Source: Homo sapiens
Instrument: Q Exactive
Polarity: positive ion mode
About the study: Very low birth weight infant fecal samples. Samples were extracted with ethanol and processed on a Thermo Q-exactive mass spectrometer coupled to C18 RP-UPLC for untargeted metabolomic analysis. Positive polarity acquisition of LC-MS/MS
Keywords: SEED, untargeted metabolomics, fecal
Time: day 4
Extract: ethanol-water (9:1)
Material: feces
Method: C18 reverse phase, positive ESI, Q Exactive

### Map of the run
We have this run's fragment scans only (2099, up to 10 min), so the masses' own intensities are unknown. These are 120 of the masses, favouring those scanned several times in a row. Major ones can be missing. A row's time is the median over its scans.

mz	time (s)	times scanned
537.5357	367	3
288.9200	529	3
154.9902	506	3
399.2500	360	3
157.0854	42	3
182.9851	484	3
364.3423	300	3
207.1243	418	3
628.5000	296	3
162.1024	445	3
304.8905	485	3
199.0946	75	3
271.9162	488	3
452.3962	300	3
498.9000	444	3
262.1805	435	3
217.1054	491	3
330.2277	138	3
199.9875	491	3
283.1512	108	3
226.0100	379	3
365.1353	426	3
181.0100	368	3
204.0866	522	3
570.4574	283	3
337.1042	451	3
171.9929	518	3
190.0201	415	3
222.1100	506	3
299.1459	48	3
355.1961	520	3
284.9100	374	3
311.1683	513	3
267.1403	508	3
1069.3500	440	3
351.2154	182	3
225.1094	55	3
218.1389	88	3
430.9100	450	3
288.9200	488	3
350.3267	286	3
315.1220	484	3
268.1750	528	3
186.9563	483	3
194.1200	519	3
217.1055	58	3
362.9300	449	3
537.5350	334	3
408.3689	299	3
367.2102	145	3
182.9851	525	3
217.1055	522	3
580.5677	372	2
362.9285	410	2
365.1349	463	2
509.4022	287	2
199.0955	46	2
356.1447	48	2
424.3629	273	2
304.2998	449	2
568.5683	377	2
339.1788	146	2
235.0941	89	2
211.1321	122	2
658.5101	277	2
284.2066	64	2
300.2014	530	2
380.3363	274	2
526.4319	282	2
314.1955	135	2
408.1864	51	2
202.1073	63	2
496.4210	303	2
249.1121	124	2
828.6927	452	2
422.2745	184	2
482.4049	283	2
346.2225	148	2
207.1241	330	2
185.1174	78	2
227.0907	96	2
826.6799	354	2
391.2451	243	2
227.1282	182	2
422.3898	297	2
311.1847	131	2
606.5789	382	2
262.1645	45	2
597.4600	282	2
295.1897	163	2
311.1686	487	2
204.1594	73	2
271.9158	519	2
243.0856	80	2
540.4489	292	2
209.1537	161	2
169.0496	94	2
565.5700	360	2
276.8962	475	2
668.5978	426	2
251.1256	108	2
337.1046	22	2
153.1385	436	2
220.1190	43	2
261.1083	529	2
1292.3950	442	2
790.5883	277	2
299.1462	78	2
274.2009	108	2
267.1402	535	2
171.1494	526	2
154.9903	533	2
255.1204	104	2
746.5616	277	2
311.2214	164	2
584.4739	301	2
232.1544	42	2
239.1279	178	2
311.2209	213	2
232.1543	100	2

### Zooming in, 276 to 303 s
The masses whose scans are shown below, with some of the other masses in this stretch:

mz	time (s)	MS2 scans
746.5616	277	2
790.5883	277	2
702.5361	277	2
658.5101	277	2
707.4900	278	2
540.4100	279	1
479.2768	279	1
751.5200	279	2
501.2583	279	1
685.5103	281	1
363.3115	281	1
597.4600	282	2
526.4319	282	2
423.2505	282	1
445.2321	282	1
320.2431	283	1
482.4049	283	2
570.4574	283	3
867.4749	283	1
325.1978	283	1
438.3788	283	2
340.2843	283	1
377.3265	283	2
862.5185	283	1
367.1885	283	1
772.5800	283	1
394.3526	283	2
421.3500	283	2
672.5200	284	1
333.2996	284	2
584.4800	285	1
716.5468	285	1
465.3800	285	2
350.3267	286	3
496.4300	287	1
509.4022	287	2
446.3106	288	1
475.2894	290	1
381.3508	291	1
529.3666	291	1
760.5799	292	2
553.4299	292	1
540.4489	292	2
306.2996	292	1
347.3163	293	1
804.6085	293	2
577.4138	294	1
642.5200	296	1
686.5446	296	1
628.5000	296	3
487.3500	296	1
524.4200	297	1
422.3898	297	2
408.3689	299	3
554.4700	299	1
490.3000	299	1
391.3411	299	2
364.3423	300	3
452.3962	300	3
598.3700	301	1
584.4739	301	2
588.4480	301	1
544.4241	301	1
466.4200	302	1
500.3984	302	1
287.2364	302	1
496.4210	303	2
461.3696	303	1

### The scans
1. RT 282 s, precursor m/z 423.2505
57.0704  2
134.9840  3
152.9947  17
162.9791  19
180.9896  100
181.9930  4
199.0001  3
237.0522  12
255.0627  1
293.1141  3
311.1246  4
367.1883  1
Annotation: Tentatively dibutyl 2-dibutoxyphosphorylbutanedioate, CCCCOC(=O)CC(C(=O)OCCCC)P(=O)(OCCCC)OCCCC (C20H39O7P, [M+H]+). Confidence 0.63. Class: Organic phosphonic acids and derivatives.
Possible structures for C20H39O7P [M+H]+ (probability):
  dibutyl 2-dibutoxyphosphorylbutanedioate, CCCCOC(=O)CC(C(=O)OCCCC)P(=O)(OCCCC)OCCCC: 63%
  not listed: 37%
Annotated peaks:
  152.9947 C3H6O5P+
  162.9791 C4H4O5P+
  180.9896 C4H6O6P+
  237.0522 C8H14O6P+

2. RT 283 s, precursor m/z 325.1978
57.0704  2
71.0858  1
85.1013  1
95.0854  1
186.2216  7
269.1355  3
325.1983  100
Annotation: Ion formula probably C16H30NaO5+. This scan alone may not settle the call. Confidence 0.86.
Annotated peaks:
  57.0704 C4H9+
  71.0858 C5H11+
  85.1013 C6H13+
  95.0854 C7H11+
  269.1355 C12H22NaO5+
  325.1983 C16H30NaO5+ precursor

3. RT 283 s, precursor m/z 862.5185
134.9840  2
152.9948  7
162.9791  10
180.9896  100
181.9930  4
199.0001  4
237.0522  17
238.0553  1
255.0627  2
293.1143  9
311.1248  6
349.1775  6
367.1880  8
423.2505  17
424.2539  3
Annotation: Appears at about the same time as scan 1, and together they fit one molecule, C20H39O7P, as [M+H]+ there and [2M+NH4]+ here. That would make the ion C40H82NO14P2+.
Annotated peaks:
  152.9948 C3H6O5P+
  162.9791 C4H4O5P+
  180.9896 C4H6O6P+
  237.0522 C8H14O6P+
  293.1143 C12H22O6P+
  311.1248 C12H24O7P+

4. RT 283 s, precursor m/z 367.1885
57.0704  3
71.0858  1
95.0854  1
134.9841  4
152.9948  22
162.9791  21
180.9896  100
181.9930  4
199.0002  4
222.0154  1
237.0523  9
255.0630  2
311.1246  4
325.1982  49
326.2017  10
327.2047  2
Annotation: Ion formula probably C16H32O7P+. Confidence 0.61.
Annotated peaks:
  152.9948 C3H6O5P+
  162.9791 C4H4O5P+
  180.9896 C4H6O6P+
  199.0002 C4H8O7P+
  237.0523 C8H14O6P+

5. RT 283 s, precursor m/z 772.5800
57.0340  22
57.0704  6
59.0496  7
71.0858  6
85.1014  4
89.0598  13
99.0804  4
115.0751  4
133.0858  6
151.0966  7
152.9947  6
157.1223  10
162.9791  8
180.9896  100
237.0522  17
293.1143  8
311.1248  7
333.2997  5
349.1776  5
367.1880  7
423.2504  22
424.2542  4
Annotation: Ion formula probably C39H82NO13+. This scan alone may not settle the call. Much of the strong signal is not assigned to this ion.

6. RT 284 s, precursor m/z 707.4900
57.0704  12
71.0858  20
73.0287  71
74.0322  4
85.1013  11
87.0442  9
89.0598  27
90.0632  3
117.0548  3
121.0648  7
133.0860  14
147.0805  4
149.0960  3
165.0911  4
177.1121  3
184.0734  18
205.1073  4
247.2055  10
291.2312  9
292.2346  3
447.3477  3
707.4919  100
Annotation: Ion formula probably C35H72NaO12+. Another ion of the same compound would help confirm this. Confidence 0.67.
Annotated peaks:
  57.0704 C4H9+
  71.0858 C5H11+
  73.0287 C3H5O2+
  85.1013 C6H13+
  87.0442 C4H7O2+
  89.0598 C4H9O2+
  121.0648 C8H9O+
  133.0860 C6H13O3+
  147.0805 C10H11O+
  165.0911 C10H13O2+
  177.1121 C8H17O4+
  205.1073 C9H17O5+
  247.2055 C17H27O+
  707.4919 C35H72NaO12+ precursor

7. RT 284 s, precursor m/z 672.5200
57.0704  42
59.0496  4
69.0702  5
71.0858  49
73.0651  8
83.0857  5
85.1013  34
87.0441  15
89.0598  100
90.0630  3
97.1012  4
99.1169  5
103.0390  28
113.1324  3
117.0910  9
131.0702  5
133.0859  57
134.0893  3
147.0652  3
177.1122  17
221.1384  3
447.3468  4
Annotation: Likely formula C34H70O11 ([M+NH4]+, ion C34H74NO11+). This scan alone may not settle the call. Confidence 0.77.
Possible structures for C34H70O11 [M+NH4]+ (probability):
  CCCCOC(C)COC(C)COC(C)COC(C)COC(C)COC(C)COC(C)COC(C)COC(C)COC(C)CO: 15%
  CCCCOCC(C)OCC(C)OCC(C)OCC(C)OCC(C)OCC(C)OCC(C)OCC(C)OCC(C)OCC(C)O (in silico): 13%
  not listed: 72%
Annotated peaks:
  57.0704 C4H9+
  69.0702 C5H9+
  71.0858 C5H11+
  73.0651 C4H9O+
  83.0857 C6H11+
  85.1013 C6H13+
  87.0441 C4H7O2+
  89.0598 C4H9O2+
  99.1169 C7H15+
  103.0390 C4H7O3+
  117.0910 C6H13O2+
  131.0702 C6H11O3+
  133.0859 C6H13O3+
  177.1122 C8H17O4+

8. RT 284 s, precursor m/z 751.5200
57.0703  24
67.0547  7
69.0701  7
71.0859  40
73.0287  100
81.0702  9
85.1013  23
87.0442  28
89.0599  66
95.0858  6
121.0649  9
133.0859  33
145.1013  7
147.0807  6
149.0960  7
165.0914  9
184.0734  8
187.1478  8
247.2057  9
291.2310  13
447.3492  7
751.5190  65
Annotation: Ion formula probably C37H76NaO13+. Another ion of the same compound would help confirm this. Confidence 0.69.
Annotated peaks:
  57.0703 C4H9+
  67.0547 C5H7+
  69.0701 C5H9+
  71.0859 C5H11+
  73.0287 C3H5O2+
  81.0702 C6H9+
  85.1013 C6H13+
  87.0442 C4H7O2+
  89.0599 C4H9O2+
  95.0858 C7H11+
  121.0649 C8H9O+
  133.0859 C6H13O3+
  145.1013 C11H13+
  147.0807 C10H11O+
  149.0960 C10H13O+
  165.0914 C10H13O2+
  187.1478 C14H19+
  247.2057 C17H27O+
  751.5190 C37H76NaO13+ precursor

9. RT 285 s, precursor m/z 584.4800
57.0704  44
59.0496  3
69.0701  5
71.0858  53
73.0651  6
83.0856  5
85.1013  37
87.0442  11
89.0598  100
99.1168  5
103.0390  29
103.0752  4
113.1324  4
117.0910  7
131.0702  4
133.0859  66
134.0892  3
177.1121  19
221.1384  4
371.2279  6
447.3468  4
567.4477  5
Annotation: Low-mass fragments fit 103.0390 C4H7O3+, 89.0598 C4H9O2+, 87.0442 C4H7O2+, 85.1013 C6H13+, 83.0856 C6H11+, 71.0858 C5H11+, 57.0704 C4H9+. Commonly read as 89.0598 (polyethylene glycol unit), though other structures fit. No formula scored well. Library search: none.

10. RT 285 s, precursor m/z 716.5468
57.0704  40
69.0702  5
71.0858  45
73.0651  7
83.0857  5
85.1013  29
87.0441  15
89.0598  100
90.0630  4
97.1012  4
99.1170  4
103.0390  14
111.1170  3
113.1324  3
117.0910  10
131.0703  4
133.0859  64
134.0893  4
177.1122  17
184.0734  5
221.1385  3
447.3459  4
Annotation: Ion formula probably C36H78NO12+. This scan alone may not settle the call. Confidence 0.62.
Annotated peaks:
  57.0704 C4H9+
  69.0702 C5H9+
  71.0858 C5H11+
  73.0651 C4H9O+
  83.0857 C6H11+
  85.1013 C6H13+
  87.0441 C4H7O2+
  89.0598 C4H9O2+
  97.1012 C7H13+
  99.1170 C7H15+
  103.0390 C4H7O3+
  117.0910 C6H13O2+
  131.0703 C6H11O3+
  133.0859 C6H13O3+
  177.1122 C8H17O4+

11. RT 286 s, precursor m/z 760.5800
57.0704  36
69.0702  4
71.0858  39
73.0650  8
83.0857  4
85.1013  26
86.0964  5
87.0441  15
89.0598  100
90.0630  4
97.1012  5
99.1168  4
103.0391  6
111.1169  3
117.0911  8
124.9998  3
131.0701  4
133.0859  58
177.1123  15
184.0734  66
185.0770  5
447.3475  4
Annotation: Low-mass fragments fit 103.0391 C4H7O3+, 89.0598 C4H9O2+, 87.0441 C4H7O2+, 86.0964 C5H12N+, 85.1013 C6H13+, 71.0858 C5H11+, 57.0704 C4H9+. Commonly read as 89.0598 (polyethylene glycol unit), though other structures fit. No formula scored well. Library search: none.

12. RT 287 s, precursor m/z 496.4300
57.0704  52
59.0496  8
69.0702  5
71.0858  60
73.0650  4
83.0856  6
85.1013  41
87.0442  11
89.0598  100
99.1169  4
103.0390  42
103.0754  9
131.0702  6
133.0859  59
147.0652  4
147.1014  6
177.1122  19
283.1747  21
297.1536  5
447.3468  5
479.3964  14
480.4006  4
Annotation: Low-mass fragments fit 103.0390 C4H7O3+, 89.0598 C4H9O2+, 87.0442 C4H7O2+, 85.1013 C6H13+, 83.0856 C6H11+, 71.0858 C5H11+, 59.0496 C3H7O+, 57.0704 C4H9+. Commonly read as 89.0598 (polyethylene glycol unit), though other structures fit. No formula scored well. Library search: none.

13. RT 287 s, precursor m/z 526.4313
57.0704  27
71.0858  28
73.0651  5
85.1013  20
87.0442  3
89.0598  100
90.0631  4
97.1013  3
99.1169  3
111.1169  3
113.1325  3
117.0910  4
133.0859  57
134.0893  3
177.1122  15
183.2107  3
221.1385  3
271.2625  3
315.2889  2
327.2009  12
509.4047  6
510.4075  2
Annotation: [M+NH4]+ of C27H56O8; a weak lead is CCCCCCCCCCCCCOCCOCCOCCOCCOCCOCCOCCO or something close to it. Confidence 0.69. Class: Organooxygen compounds.
Annotated peaks:
  57.0704 C4H9+
  71.0858 C5H11+
  73.0651 C4H9O+
  85.1013 C6H13+
  327.2009 C14H31O8+
  509.4047 C27H57O8+

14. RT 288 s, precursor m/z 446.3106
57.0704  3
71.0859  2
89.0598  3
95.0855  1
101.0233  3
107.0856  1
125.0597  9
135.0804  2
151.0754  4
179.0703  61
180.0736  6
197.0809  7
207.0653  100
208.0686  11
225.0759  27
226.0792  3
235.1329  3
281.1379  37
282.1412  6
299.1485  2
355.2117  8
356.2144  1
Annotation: Likely formula C23H40O7 ([M+NH4]+, ion C23H44NO7+). Confidence 0.82.
Annotated peaks:
  125.0597 C7H9O2+
  151.0754 C9H11O2+
  179.0703 C10H11O3+
  197.0809 C10H13O4+
  207.0653 C11H11O4+
  225.0759 C11H13O5+

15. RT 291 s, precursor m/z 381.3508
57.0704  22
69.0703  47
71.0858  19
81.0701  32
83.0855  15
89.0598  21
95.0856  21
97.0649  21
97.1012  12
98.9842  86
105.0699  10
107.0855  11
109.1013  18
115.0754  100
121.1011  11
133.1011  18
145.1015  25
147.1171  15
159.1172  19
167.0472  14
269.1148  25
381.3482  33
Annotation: Likely formula C28H48O2 ([M+H-2H2O]+, ion C28H45+). Confidence 0.76. Class: Steroids and steroid derivatives. This scan alone may not settle the call.
Annotated peaks:
  57.0704 C4H9+
  69.0703 C5H9+
  71.0858 C5H11+
  81.0701 C6H9+
  83.0855 C6H11+
  95.0856 C7H11+
  97.1012 C7H13+
  105.0699 C8H9+
  107.0855 C8H11+
  109.1013 C8H13+
  121.1011 C9H13+
  133.1011 C10H13+
  145.1015 C11H13+
  147.1171 C11H15+
  159.1172 C12H15+
  381.3482 C28H45+ precursor

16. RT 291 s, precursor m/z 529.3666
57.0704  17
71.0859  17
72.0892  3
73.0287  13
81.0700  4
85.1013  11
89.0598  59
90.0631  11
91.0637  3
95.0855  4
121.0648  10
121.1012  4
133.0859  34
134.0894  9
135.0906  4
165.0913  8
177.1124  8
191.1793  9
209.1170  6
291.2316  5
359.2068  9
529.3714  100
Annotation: Ion formula probably C27H54NaO8+. Another ion of the same compound would help confirm this. Confidence 0.70.
Annotated peaks:
  57.0704 C4H9+
  71.0859 C5H11+
  73.0287 C3H5O2+
  81.0700 C6H9+
  85.1013 C6H13+
  95.0855 C7H11+
  121.0648 C8H9O+
  121.1012 C9H13+
  165.0913 C10H13O2+
  191.1793 C14H23+
  209.1170 C12H17O3+
  291.2316 C17H32NaO2+
  359.2068 C16H32NaO7+
  529.3714 C27H54NaO8+ precursor

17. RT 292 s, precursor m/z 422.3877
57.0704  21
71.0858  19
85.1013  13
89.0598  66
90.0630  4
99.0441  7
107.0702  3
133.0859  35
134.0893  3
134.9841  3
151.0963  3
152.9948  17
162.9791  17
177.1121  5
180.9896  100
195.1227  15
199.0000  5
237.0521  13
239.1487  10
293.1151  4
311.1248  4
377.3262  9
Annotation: Low-mass fragments fit 89.0598 C4H9O2+, 85.1013 C6H13+, 71.0858 C5H11+, 57.0704 C4H9+. Commonly read as 89.0598 (polyethylene glycol unit), though other structures fit. No formula scored well. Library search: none.

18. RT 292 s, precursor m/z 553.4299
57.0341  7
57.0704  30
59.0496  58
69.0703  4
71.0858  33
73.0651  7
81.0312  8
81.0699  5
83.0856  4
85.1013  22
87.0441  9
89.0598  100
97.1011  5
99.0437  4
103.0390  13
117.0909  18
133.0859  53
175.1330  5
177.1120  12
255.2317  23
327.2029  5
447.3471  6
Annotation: Likely formula C29H60O9 ([M+H]+, ion C29H61O9+). Confidence 0.77. Class: Organooxygen compounds.
Possible structures for C29H60O9 [M+H]+ (probability):
  CCCCCCCCCCCCCOCCOCCOCCOCCOCCOCCOCCOCCO: 8%
  CCCCCCCCCCCCOCC(C)OCCOCCOCCOCCOCCOCCOCCO: 6%
  not listed: 86%
Annotated peaks:
  57.0341 C3H5O+
  57.0704 C4H9+
  59.0496 C3H7O+
  69.0703 C5H9+
  71.0858 C5H11+
  73.0651 C4H9O+
  81.0699 C6H9+
  85.1013 C6H13+
  87.0441 C4H7O2+
  89.0598 C4H9O2+
  97.1011 C7H13+
  103.0390 C4H7O3+
  117.0909 C6H13O2+
  133.0859 C6H13O3+
  175.1330 C9H19O3+
  177.1120 C8H17O4+
  255.2317 C16H31O2+
  327.2029 C14H31O8+

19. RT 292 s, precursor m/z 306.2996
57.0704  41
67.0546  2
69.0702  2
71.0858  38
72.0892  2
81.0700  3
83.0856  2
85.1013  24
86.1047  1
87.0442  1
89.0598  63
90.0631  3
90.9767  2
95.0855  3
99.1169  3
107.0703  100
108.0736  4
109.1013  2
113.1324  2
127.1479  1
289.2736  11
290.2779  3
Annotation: Likely formula C17H36O3 ([M+NH4]+, ion C17H40NO3+). Confidence 0.98. Class: Organooxygen compounds.
Possible structures for C17H36O3 [M+NH4]+ (probability):
  2-(2-tridecoxyethoxy)ethanol, CCCCCCCCCCCCCOCCOCCO: 17%
  not listed: 83%
Annotated peaks:
  57.0704 C4H9+
  71.0858 C5H11+
  85.1013 C6H13+
  107.0703 C4H11O3+
  289.2736 C17H37O3+

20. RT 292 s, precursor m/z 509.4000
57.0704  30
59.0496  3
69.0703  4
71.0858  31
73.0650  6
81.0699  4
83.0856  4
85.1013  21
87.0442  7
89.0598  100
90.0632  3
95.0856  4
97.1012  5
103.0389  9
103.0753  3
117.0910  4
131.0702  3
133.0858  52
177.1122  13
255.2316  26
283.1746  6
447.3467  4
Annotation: Low-mass fragments fit 103.0389 C4H7O3+, 89.0598 C4H9O2+, 87.0442 C4H7O2+, 85.1013 C6H13+, 71.0858 C5H11+, 57.0704 C4H9+. Commonly read as 89.0598 (polyethylene glycol unit), though other structures fit. No formula scored well. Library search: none.

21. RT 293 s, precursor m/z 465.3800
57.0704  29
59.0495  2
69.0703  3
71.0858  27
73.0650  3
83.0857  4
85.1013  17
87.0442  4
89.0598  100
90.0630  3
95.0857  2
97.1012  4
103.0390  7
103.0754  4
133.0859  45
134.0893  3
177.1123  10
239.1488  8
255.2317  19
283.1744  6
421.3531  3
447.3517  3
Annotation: Likely formula C25H52O7 ([M+H]+, ion C25H53O7+). Confidence 0.96. Class: Organooxygen compounds.
Annotated peaks:
  57.0704 C4H9+
  71.0858 C5H11+
  85.1013 C6H13+
  87.0442 C4H7O2+
  103.0390 C4H7O3+
  239.1488 C10H23O6+
  255.2317 C16H31O2+
  283.1744 C12H27O7+

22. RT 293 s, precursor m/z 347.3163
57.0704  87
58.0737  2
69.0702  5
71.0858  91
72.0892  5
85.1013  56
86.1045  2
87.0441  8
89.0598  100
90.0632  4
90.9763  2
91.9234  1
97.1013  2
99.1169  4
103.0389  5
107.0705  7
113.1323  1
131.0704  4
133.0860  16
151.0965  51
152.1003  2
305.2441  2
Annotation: [M+H]+ of C20H42O4; probably 2-[2-(2-tetradecoxyethoxy)ethoxy]ethanol, CCCCCCCCCCCCCCOCCOCCOCCO or a near isomer. Confidence 0.70. Class: Organooxygen compounds.
Annotated peaks:
  57.0704 C4H9+
  69.0702 C5H9+
  71.0858 C5H11+
  85.1013 C6H13+
  87.0441 C4H7O2+
  99.1169 C7H15+
  103.0389 C4H7O3+
  107.0705 C4H11O3+
  131.0704 C6H11O3+
  151.0965 C6H15O4+

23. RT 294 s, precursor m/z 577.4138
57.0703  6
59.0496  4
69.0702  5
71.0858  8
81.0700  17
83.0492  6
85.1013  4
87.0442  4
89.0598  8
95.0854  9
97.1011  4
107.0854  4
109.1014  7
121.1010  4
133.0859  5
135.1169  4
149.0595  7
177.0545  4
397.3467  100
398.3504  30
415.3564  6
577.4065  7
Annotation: Likely formula C34H56O7 ([M+H]+, ion C34H57O7+). Confidence 0.95. Class: Steroids and steroid derivatives.
Possible structures for C34H56O7 [M+H]+ (probability):
  CC(C)C(C)CCC(C)C1CCC2C3C(=O)C=C4CC(OC5OC(CO)C(O)C(O)C5O)CCC4(C)C3CCC12C (in silico): 11%
  CC(C)C(C)CCC(C)C1CCC2C3CC=C4CC(OC5OC(CO)C(O)C(O)C5O)CCC4(C)C3C(=O)CC12C: 4%
  not listed: 85%
Annotated peaks:
  57.0703 C4H9+
  59.0496 C3H7O+
  69.0702 C5H9+
  71.0858 C5H11+
  81.0700 C6H9+
  83.0492 C5H7O+
  85.1013 C6H13+
  87.0442 C4H7O2+
  95.0854 C7H11+
  109.1014 C8H13+
  135.1169 C10H15+
  149.0595 C9H9O2+
  177.0545 C10H9O3+
  397.3467 C28H45O+
  415.3564 C28H47O2+
  577.4065 C34H57O7+ precursor

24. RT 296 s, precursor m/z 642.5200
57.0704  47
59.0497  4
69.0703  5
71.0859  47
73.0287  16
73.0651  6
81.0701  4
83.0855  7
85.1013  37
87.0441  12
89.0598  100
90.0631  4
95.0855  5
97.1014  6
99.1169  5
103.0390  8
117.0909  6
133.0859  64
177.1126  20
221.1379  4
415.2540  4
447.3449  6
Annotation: Likely formula C33H68O10 ([M+NH4]+, ion C33H72NO10+). Confidence 0.99. Class: Organooxygen compounds.
Annotated peaks:
  57.0704 C4H9+
  69.0703 C5H9+
  71.0859 C5H11+
  73.0287 C3H5O2+
  73.0651 C4H9O+
  81.0701 C6H9+
  83.0855 C6H11+
  85.1013 C6H13+
  87.0441 C4H7O2+
  89.0598 C4H9O2+
  95.0855 C7H11+
  97.1014 C7H13+
  99.1169 C7H15+
  103.0390 C4H7O3+
  117.0909 C6H13O2+
  133.0859 C6H13O3+
  177.1126 C8H17O4+
  221.1379 C10H21O5+

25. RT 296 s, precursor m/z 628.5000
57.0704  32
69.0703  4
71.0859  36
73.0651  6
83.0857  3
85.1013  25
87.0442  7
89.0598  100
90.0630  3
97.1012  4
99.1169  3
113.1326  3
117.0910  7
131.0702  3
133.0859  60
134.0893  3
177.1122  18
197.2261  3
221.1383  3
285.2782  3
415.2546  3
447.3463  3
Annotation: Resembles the [M+NH4]+ spectrum of Polidocanol (CCCCCCCCCCCCOCCOCCOCCOCCOCCOCCOCCOCCOCCO, m/z 600.4681); the precursor differs by +C2H4. Ion C32H70NO10+, neutral C32H66O10. Reads as C2H4 more (chain two carbons longer, or two methyls).
Annotated peaks:
  57.0704 C4H9+
  69.0703 C5H9+
  71.0859 C5H11+
  73.0651 C4H9O+
  83.0857 C6H11+
  85.1013 C6H13+
  87.0442 C4H7O2+
  89.0598 C4H9O2+
  97.1012 C7H13+
  99.1169 C7H15+
  113.1326 C8H17+
  117.0910 C6H13O2+
  131.0702 C6H11O3+
  133.0859 C6H13O3+
  177.1122 C8H17O4+
  197.2261 C14H29+
  221.1383 C10H21O5+
  285.2782 C18H37O2+
  415.2546 C18H39O10+

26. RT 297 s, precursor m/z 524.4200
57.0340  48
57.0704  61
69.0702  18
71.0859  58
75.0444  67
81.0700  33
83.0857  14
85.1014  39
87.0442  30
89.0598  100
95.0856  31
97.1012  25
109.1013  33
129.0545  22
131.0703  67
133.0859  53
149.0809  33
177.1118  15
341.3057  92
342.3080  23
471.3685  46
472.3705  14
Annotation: Likely formula C27H54O8 ([M+NH4]+, ion C27H58NO8+). Confidence 0.98. Class: Glycerolipids.
Possible structures for C27H54O8 [M+NH4]+ (probability):
  CCCCCCCCCCCCCCCCCC(=O)OCC(O)COCC(O)COCC(O)CO: 43%
  CC(C)CCCCCCCCCCCCCCC(=O)OCC(O)COCC(O)COCC(O)CO: 4%
  1,3-bis(2,3-dihydroxypropoxy)propan-2-yl octadecanoate, CCCCCCCCCCCCCCCCCC(=O)OC(COCC(O)CO)COCC(O)CO: 3%
  not listed: 50%
Annotated peaks:
  57.0340 C3H5O+
  57.0704 C4H9+
  69.0702 C5H9+
  71.0859 C5H11+
  75.0444 C3H7O2+
  81.0700 C6H9+
  83.0857 C6H11+
  85.1014 C6H13+
  87.0442 C4H7O2+
  95.0856 C7H11+
  97.1012 C7H13+
  109.1013 C8H13+
  129.0545 C6H9O3+
  131.0703 C6H11O3+
  149.0809 C6H13O4+
  471.3685 C27H51O6+

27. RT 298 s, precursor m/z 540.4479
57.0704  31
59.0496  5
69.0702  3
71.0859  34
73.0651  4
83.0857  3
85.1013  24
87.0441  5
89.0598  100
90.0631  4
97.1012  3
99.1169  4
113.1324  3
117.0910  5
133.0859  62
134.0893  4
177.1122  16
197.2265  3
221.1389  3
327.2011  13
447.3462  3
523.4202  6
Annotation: Likely formula C28H58O8 ([M+NH4]+, ion C28H62NO8+). Confidence 0.98. Class: Organooxygen compounds.
Possible structures for C28H58O8 [M+NH4]+ (probability):
  CCCCCCCCCCCCCCOCCOCCOCCOCCOCCOCCOCCO: 48%
  not listed: 52%
Annotated peaks:
  57.0704 C4H9+
  59.0496 C3H7O+
  71.0859 C5H11+
  73.0651 C4H9O+
  85.1013 C6H13+
  87.0441 C4H7O2+
  117.0910 C6H13O2+
  327.2011 C14H31O8+
  523.4202 C28H59O8+

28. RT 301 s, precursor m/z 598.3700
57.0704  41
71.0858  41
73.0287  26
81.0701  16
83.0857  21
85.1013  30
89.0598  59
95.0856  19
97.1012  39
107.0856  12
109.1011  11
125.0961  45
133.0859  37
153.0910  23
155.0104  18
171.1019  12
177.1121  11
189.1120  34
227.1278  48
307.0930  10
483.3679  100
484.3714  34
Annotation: Composition C28H57NO10P+; not identified further. Confidence 0.99. Class: Glycerophospholipids.
Annotated peaks:
  57.0704 C4H9+
  71.0858 C5H11+
  73.0287 C3H5O2+
  81.0701 C6H9+
  83.0857 C6H11+
  85.1013 C6H13+
  89.0598 C4H9O2+
  95.0856 C7H11+
  97.1012 C7H13+
  107.0856 C8H11+
  109.1011 C8H13+
  125.0961 C8H13O+
  133.0859 C6H13O3+
  153.0910 C9H13O2+
  155.0104 C3H8O5P+
  171.1019 C9H15O3+
  177.1121 C8H17O4+
  189.1120 C9H17O4+
  227.1278 C12H19O4+
  307.0930 C12H20O7P+

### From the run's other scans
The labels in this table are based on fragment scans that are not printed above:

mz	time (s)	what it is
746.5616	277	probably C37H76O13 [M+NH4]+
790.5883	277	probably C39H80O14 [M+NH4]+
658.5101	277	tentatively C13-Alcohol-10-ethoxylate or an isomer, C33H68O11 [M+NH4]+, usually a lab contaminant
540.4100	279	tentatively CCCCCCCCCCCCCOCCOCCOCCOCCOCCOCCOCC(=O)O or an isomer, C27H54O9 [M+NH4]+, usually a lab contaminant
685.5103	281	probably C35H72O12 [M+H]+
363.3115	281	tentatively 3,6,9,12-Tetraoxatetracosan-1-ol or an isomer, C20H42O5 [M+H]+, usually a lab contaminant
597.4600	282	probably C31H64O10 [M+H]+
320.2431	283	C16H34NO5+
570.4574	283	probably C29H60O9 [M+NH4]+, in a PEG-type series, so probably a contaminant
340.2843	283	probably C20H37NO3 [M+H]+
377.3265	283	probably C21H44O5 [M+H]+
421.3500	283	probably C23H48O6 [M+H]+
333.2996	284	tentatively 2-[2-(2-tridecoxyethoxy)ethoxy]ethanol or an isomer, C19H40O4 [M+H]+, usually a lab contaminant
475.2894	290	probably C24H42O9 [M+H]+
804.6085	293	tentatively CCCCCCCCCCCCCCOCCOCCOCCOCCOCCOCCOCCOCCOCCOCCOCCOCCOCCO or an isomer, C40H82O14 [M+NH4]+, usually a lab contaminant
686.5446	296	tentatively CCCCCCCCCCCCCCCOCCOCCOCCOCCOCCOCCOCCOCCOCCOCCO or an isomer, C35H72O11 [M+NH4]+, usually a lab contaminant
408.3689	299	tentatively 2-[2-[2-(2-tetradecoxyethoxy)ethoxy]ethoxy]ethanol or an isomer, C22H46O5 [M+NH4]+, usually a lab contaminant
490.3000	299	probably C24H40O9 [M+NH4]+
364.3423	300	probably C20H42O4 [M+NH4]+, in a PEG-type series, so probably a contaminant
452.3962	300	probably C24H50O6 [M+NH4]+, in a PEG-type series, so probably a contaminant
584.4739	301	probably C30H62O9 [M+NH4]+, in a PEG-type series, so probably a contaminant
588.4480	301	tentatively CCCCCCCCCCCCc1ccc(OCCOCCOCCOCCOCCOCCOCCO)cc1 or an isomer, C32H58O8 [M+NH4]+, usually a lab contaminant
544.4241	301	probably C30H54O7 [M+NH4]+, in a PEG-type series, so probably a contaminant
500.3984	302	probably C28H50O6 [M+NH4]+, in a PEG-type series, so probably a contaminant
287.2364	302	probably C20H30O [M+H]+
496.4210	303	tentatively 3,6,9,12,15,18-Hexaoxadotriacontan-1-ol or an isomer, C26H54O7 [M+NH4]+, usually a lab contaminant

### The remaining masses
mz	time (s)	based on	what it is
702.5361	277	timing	probably [M+NH4]+ of the molecule that gives 685.5103 (C35H72O12)
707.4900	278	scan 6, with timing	probably [M+Na]+ of the molecule that gives 685.5103 (C35H72O12)
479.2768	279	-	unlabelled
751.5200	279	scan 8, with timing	probably [M+Na]+ of the molecule that gives 746.5616 (C37H76O13)
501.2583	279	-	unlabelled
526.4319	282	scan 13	tentatively CCCCCCCCCCCCCOCCOCCOCCOCCOCCOCCOCCO or an isomer, C27H56O8 [M+NH4]+, usually a lab contaminant
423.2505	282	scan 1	tentatively dibutyl 2-dibutoxyphosphorylbutanedioate, C20H39O7P [M+H]+, usually a lab contaminant
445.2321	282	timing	probably [M+Na]+ of the molecule that gives 423.2505 (tentatively dibutyl 2-dibutoxyphosphorylbutanedioate), usually a lab contaminant
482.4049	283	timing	probably [M+NH4]+ of the molecule that gives 465.3800 (C25H52O7)
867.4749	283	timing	probably [2M+Na]+ of the molecule that gives 423.2505 (tentatively dibutyl 2-dibutoxyphosphorylbutanedioate), usually a lab contaminant
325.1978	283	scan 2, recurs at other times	tentatively C16H30NaO5+ (perhaps background, or a peak's tail)
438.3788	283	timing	probably [M+NH4]+ of the molecule that gives 421.3500 (C23H48O6)
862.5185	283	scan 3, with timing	probably [2M+NH4]+ of the molecule that gives 423.2505 (tentatively dibutyl 2-dibutoxyphosphorylbutanedioate), usually a lab contaminant
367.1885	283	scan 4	tentatively C16H32O7P+
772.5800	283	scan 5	tentatively C39H82NO13+ (the spectrum may be mixed)
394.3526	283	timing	probably [M+NH4]+ of the molecule that gives 377.3265 (C21H44O5)
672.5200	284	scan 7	probably C34H70O11 [M+NH4]+
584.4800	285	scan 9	unlabelled
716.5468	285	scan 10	tentatively C36H78NO12+
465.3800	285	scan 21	probably C25H52O7 [M+H]+
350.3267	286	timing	probably [M+NH4]+ of the molecule that gives 333.2996 (tentatively 2-[2-(2-tridecoxyethoxy)ethoxy]ethanol or an isomer), usually a lab contaminant
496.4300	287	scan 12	unlabelled
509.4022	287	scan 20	unlabelled
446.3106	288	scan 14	probably C23H40O7 [M+NH4]+
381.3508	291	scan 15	probably C28H48O2 [M+H-2H2O]+
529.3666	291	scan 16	tentatively C27H54NaO8+
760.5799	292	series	probably an ethoxylated polymer, one of a series 44.026 Da apart in neutral mass
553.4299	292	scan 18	probably C29H60O9 [M+H]+
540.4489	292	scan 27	probably C28H58O8 [M+NH4]+, in a PEG-type series, so probably a contaminant
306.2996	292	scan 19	probably C17H36O3 [M+NH4]+, in a PEG-type series, so probably a contaminant
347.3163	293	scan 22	likely 2-[2-(2-tetradecoxyethoxy)ethoxy]ethanol or an isomer, C20H42O4 [M+H]+, usually a lab contaminant
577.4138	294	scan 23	probably C34H56O7 [M+H]+
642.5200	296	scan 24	probably C33H68O10 [M+NH4]+, in a PEG-type series, so probably a contaminant
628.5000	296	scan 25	probably C32H66O10 [M+NH4]+, in a PEG-type series, so probably a contaminant
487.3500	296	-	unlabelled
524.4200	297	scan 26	probably C27H54O8 [M+NH4]+
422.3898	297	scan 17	unlabelled
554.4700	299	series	probably an ethoxylated polymer, one of a series 44.026 Da apart in neutral mass
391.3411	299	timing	probably [M+H]+ of the molecule that gives 408.3689 (C22H46O5), usually a lab contaminant
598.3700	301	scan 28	C28H57NO10P+
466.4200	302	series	probably an ethoxylated polymer, one of a series 44.026 Da apart in neutral mass
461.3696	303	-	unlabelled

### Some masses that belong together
- At 277 s, 2 masses probably come from one molecule, C37H76O13: 746.5616 [M+NH4]+ and 751.5200 [M+Na]+.
- At 281 s, 3 masses probably come from one molecule, C35H72O12: 685.5103 [M+H]+, 707.4900 [M+Na]+ and 702.5361 [M+NH4]+.
- At 282 s, 4 masses probably come from one molecule, tentatively dibutyl 2-dibutoxyphosphorylbutanedioate (C20H39O7P), usually a lab contaminant: 423.2505 [M+H]+, 445.2321 [M+Na]+, 867.4749 [2M+Na]+ and 862.5185 [2M+NH4]+.
- At 283 s, 2 masses probably come from one molecule, C21H44O5: 377.3265 [M+H]+ and 394.3526 [M+NH4]+.
- At 283 s, 2 masses probably come from one molecule, C23H48O6: 421.3500 [M+H]+ and 438.3788 [M+NH4]+.
- At 284 s, 2 masses probably come from one molecule, tentatively 2-[2-(2-tridecoxyethoxy)ethoxy]ethanol or an isomer (C19H40O4), usually a lab contaminant: 333.2996 [M+H]+ and 350.3267 [M+NH4]+.
- At 285 s, 2 masses probably come from one molecule, C25H52O7: 465.3800 [M+H]+ and 482.4049 [M+NH4]+.
- At 299 s, 2 masses probably come from one molecule, tentatively 2-[2-[2-(2-tetradecoxyethoxy)ethoxy]ethoxy]ethanol or an isomer (C22H46O5), usually a lab contaminant: 408.3689 [M+NH4]+ and 391.3411 [M+H]+.